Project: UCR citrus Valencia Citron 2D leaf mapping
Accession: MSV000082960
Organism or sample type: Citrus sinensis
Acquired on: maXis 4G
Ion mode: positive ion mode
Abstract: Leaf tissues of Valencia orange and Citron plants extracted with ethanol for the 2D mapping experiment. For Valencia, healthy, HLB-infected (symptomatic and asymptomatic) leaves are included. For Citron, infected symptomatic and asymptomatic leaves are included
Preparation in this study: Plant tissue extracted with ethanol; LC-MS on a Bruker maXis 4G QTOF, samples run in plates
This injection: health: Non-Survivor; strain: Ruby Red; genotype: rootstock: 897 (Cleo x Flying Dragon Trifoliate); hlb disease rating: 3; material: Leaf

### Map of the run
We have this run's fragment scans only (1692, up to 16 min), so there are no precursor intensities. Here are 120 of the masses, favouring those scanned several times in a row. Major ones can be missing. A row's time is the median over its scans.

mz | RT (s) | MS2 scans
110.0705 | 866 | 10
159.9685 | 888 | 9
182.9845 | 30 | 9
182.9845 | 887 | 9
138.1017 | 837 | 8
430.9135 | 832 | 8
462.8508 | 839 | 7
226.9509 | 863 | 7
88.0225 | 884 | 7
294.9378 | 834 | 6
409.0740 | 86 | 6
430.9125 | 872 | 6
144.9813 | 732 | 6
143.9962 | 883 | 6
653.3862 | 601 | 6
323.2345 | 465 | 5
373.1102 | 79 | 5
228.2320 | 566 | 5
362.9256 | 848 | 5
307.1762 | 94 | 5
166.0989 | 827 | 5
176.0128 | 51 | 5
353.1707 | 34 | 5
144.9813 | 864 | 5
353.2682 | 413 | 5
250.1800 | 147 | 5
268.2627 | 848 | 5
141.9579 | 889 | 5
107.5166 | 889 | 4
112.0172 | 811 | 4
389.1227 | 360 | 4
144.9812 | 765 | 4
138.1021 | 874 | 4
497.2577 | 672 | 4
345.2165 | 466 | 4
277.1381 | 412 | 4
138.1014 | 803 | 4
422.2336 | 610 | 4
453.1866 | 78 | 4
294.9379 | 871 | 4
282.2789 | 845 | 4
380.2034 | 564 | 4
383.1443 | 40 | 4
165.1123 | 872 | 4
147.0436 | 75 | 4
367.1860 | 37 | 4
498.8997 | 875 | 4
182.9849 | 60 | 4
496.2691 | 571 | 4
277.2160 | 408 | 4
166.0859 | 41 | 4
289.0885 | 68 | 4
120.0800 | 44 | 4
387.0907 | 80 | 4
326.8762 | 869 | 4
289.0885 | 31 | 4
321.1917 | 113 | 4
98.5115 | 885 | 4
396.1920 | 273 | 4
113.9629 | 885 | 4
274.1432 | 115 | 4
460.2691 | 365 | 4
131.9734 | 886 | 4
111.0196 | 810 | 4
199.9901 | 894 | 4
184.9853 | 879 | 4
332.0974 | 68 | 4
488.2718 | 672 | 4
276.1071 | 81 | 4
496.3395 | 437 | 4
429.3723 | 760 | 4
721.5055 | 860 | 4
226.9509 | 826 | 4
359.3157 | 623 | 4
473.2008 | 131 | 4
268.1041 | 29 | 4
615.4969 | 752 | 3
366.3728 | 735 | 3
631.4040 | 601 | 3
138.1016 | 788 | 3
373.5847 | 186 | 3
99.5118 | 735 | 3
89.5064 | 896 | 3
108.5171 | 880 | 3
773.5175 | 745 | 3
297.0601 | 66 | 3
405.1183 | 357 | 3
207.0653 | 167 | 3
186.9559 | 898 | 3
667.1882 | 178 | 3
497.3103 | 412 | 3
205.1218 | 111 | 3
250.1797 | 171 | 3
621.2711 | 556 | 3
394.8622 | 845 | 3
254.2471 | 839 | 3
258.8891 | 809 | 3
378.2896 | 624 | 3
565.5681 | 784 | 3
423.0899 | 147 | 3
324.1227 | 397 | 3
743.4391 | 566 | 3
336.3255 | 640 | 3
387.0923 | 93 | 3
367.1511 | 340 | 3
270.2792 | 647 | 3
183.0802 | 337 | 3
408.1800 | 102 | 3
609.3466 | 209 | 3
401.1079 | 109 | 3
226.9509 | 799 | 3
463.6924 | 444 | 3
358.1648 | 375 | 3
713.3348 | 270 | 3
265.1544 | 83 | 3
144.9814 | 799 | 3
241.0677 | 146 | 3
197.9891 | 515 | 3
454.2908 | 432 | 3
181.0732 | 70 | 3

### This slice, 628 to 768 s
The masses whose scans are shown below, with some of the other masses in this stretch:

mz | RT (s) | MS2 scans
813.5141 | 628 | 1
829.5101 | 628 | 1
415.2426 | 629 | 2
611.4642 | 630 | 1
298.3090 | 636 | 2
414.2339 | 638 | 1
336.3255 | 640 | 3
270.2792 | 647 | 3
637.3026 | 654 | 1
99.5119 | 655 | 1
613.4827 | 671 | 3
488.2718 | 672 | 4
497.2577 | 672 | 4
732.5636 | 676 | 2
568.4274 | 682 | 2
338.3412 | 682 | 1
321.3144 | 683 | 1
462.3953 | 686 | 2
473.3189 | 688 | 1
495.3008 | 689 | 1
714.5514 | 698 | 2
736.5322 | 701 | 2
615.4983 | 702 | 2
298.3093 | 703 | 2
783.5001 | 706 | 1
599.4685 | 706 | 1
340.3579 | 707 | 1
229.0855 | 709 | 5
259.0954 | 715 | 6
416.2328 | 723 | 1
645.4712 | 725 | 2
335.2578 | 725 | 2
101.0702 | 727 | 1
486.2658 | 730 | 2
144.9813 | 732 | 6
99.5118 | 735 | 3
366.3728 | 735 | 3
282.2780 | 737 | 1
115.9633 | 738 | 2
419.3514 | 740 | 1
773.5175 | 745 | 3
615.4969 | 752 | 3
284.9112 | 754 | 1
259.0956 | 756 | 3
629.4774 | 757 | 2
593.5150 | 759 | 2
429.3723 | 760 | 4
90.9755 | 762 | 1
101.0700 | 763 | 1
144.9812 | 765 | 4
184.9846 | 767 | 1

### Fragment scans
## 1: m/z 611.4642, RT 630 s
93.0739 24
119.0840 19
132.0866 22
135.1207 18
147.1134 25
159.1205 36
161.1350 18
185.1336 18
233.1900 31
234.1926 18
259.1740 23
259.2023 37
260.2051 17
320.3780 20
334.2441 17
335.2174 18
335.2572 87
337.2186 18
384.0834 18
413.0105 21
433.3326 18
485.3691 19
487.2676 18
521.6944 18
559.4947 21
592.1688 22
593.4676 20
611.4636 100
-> Best ion formula, uncertain: C39H63O5+.

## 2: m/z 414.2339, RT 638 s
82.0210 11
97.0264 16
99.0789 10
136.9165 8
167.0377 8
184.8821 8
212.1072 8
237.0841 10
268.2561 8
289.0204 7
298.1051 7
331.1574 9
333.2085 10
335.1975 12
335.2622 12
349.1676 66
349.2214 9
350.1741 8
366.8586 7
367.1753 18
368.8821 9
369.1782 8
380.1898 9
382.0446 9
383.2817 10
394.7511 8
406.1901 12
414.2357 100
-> Neutral losses: C2H7N to 369.1782.

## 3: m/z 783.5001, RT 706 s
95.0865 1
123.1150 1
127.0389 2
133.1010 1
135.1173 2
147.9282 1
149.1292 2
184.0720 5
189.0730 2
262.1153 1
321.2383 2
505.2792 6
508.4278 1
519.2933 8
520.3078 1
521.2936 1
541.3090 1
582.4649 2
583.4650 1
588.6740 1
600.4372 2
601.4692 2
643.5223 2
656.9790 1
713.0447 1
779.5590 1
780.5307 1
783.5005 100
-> Low-mass fragments fit 135.1173 C10H15+, 133.1010 C10H13+, 95.0865 C7H11+.

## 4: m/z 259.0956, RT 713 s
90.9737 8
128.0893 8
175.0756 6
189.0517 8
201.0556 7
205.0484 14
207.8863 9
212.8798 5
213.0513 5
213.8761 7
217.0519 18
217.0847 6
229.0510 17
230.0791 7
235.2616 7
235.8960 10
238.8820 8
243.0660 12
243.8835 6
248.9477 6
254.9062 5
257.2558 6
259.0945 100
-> C15H15O4+; most likely C15H14O4 as [M+H]+. No structure assigned.

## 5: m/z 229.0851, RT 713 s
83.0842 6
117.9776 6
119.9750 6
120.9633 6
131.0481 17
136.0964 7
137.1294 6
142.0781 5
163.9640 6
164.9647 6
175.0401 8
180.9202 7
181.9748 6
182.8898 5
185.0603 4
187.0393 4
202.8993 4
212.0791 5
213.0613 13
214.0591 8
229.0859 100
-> Composition C14H13O3+; not identified further. A better scan would help confirm this.

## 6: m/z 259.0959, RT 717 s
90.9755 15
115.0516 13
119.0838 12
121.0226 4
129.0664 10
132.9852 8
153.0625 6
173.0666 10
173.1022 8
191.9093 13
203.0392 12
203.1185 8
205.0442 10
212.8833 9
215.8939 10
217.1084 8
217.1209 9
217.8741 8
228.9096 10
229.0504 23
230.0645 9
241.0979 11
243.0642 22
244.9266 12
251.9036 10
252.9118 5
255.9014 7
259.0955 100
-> Best ion formula, uncertain: C15H15O4+.

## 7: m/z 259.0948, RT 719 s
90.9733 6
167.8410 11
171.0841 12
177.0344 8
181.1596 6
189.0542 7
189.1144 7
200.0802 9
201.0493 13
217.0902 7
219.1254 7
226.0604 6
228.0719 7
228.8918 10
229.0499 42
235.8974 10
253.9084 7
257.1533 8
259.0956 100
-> Composition C15H15O4+; not identified further. A better scan would help confirm this.

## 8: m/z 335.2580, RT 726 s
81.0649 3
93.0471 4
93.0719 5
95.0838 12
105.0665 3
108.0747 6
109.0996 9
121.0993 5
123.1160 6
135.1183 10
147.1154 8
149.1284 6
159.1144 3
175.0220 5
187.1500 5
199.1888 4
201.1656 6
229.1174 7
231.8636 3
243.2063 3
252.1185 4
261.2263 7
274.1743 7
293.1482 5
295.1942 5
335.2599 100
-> Composition C21H35O3+; not identified further. A better scan would help confirm this.

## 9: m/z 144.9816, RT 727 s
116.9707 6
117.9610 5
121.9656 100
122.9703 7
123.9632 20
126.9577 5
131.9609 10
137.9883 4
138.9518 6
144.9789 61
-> Reads as inorganic or metal-containing ion. Confidence 0.80.

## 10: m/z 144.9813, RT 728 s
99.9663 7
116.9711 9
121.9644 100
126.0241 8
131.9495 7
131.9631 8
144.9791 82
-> Reads as inorganic or metal-containing ion. Confidence 0.80.

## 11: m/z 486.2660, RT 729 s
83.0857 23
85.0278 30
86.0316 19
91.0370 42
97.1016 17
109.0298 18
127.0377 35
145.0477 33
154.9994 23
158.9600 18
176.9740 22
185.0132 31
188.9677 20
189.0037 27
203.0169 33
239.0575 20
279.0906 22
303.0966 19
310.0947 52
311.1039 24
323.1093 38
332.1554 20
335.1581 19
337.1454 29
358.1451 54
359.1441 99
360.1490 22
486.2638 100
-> Low-mass fragments fit 97.1016 C7H13+, 83.0857 C6H11+.

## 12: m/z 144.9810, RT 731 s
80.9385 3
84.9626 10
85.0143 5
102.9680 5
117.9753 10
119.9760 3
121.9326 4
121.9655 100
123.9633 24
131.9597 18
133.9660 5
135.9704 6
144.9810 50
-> Reads as inorganic or metal-containing ion. Confidence 0.80.

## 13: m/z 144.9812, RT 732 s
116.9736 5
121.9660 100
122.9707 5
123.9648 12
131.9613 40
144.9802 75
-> Reads as inorganic or metal-containing ion. Confidence 0.80.

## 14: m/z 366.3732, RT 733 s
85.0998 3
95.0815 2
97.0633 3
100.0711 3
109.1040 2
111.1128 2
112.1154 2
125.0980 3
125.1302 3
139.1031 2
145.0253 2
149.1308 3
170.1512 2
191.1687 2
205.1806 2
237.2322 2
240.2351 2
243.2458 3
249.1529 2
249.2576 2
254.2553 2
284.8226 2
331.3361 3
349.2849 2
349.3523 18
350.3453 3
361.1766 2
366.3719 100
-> Best ion formula, uncertain: C24H48NO+.

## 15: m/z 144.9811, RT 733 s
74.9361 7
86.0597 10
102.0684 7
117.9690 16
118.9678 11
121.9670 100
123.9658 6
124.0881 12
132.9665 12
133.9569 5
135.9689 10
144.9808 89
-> Best ion formula, uncertain: C2H7ClO3P+. A better scan would help confirm this. Some main peaks are unassigned, so the spectrum may be mixed.

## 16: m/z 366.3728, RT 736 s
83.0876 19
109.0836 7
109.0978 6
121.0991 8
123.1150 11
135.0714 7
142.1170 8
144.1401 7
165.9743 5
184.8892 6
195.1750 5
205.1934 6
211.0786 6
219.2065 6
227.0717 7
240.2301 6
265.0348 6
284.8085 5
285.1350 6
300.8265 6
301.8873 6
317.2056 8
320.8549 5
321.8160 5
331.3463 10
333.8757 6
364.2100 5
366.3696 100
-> Best ion formula, uncertain: C24H48NO+. A better scan would help confirm this.

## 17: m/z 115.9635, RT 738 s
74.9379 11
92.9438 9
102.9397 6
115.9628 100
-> Reads as inorganic or metal-containing ion. A better scan would help confirm this. Confidence 0.78.

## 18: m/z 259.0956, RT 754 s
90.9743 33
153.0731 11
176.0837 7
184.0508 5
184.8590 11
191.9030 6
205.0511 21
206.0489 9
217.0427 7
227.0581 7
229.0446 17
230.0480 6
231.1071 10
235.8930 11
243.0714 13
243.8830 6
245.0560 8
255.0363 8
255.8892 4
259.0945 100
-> Composition C15H15O4+; not identified further. A better scan would help confirm this.

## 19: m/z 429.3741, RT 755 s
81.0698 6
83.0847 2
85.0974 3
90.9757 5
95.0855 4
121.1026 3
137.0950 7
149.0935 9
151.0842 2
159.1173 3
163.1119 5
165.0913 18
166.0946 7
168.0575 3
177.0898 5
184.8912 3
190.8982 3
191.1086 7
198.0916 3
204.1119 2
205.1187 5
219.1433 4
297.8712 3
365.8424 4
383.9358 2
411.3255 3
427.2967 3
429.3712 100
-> Best ion formula, uncertain: C29H49O2+.

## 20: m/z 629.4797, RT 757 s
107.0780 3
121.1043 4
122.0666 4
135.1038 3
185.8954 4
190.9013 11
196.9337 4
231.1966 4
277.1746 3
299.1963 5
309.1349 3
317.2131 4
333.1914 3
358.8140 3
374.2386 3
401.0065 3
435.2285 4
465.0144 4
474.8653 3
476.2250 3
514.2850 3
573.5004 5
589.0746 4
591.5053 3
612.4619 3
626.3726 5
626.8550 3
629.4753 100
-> Best ion formula, uncertain: C37H66NaO6+. The call may need more than this one scan.

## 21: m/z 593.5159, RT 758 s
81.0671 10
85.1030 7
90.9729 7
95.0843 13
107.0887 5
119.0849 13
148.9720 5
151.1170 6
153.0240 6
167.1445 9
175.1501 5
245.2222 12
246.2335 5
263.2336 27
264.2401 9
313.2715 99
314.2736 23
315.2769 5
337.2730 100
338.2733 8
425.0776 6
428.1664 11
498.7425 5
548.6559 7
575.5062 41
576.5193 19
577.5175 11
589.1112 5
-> Best ion formula, uncertain: C37H69O5+.
Fragment ions: 575.5062 C37H67O4+ loss of H2O; 337.2730 C21H37O3+; 313.2715 C19H37O3+; 119.0849 C9H11+; 95.0843 C7H11+

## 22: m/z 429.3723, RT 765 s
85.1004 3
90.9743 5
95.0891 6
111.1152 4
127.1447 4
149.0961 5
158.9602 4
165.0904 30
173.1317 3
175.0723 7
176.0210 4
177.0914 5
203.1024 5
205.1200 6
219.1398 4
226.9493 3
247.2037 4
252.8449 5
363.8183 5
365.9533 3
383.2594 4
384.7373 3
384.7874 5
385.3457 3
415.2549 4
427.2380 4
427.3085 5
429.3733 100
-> Best ion formula, uncertain: C29H49O2+.

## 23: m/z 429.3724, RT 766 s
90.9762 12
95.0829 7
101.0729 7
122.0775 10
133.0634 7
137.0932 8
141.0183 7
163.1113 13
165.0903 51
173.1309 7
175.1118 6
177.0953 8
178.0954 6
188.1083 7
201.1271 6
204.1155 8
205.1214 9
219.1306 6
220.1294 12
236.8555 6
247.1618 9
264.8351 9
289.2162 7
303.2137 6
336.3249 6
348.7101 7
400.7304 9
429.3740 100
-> Best ion formula, uncertain: C29H49O2+.

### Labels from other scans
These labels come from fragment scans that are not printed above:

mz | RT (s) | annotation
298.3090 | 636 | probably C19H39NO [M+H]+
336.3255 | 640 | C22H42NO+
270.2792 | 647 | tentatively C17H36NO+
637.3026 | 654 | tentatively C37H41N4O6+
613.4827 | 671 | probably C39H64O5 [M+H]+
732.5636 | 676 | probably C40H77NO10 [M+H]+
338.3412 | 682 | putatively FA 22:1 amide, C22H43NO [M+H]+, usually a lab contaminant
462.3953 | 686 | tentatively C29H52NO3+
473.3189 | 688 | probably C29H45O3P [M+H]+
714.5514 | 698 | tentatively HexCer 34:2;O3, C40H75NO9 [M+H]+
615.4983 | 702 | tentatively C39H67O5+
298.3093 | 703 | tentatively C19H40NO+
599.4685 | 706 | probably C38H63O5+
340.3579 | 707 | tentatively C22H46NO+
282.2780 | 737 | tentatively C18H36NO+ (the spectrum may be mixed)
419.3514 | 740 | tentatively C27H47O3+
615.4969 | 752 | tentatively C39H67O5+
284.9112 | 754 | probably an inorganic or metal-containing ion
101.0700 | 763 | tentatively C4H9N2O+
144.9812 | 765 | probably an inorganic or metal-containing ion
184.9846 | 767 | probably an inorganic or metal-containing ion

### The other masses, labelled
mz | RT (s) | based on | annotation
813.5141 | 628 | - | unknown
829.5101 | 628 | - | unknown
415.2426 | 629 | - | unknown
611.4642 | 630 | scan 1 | tentatively C39H63O5+
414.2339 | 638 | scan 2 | unknown
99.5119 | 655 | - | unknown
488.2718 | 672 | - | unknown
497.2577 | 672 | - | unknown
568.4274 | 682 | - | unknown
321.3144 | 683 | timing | probably [M+H-NH3]+ of the molecule that gives 338.3412 (putatively FA 22:1 amide), usually a lab contaminant
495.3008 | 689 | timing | probably [M+Na]+ of the molecule that gives 473.3189 (C29H45O3P)
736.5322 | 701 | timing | probably [M+Na]+ of the molecule that gives 714.5514 (tentatively HexCer 34:2;O3)
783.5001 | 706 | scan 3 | unknown
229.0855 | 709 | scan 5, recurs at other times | probably C14H13O3+ (perhaps background, or a peak's tail)
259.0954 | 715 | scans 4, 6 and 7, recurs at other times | probably C15H14O4 [M+H]+ (perhaps background, or a peak's tail)
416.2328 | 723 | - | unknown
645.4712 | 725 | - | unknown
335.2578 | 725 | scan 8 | probably C21H35O3+
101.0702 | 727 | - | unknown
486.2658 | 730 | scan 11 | unknown
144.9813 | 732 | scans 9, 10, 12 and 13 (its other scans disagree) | probably an inorganic or metal-containing ion
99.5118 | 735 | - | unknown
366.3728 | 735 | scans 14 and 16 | tentatively C24H48NO+
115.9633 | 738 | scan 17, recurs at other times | probably an inorganic or metal-containing ion (perhaps background, or a peak's tail)
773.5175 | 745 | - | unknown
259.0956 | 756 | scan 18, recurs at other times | probably C15H15O4+ (perhaps background, or a peak's tail)
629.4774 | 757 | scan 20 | tentatively C37H66NaO6+
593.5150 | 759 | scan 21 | tentatively C37H69O5+
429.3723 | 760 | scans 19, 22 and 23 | tentatively C29H49O2+
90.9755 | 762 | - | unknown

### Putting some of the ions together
- At 682 s, 2 masses probably come from one molecule, putatively FA 22:1 amide (C22H43NO), usually a lab contaminant: 338.3412 [M+H]+ and 321.3144 [M+H-NH3]+.
- At 688 s, 2 masses probably come from one molecule, C29H45O3P: 473.3189 [M+H]+ and 495.3008 [M+Na]+.
- At 698 s, 2 masses probably come from one molecule, tentatively HexCer 34:2;O3 (C40H75NO9): 714.5514 [M+H]+ and 736.5322 [M+Na]+.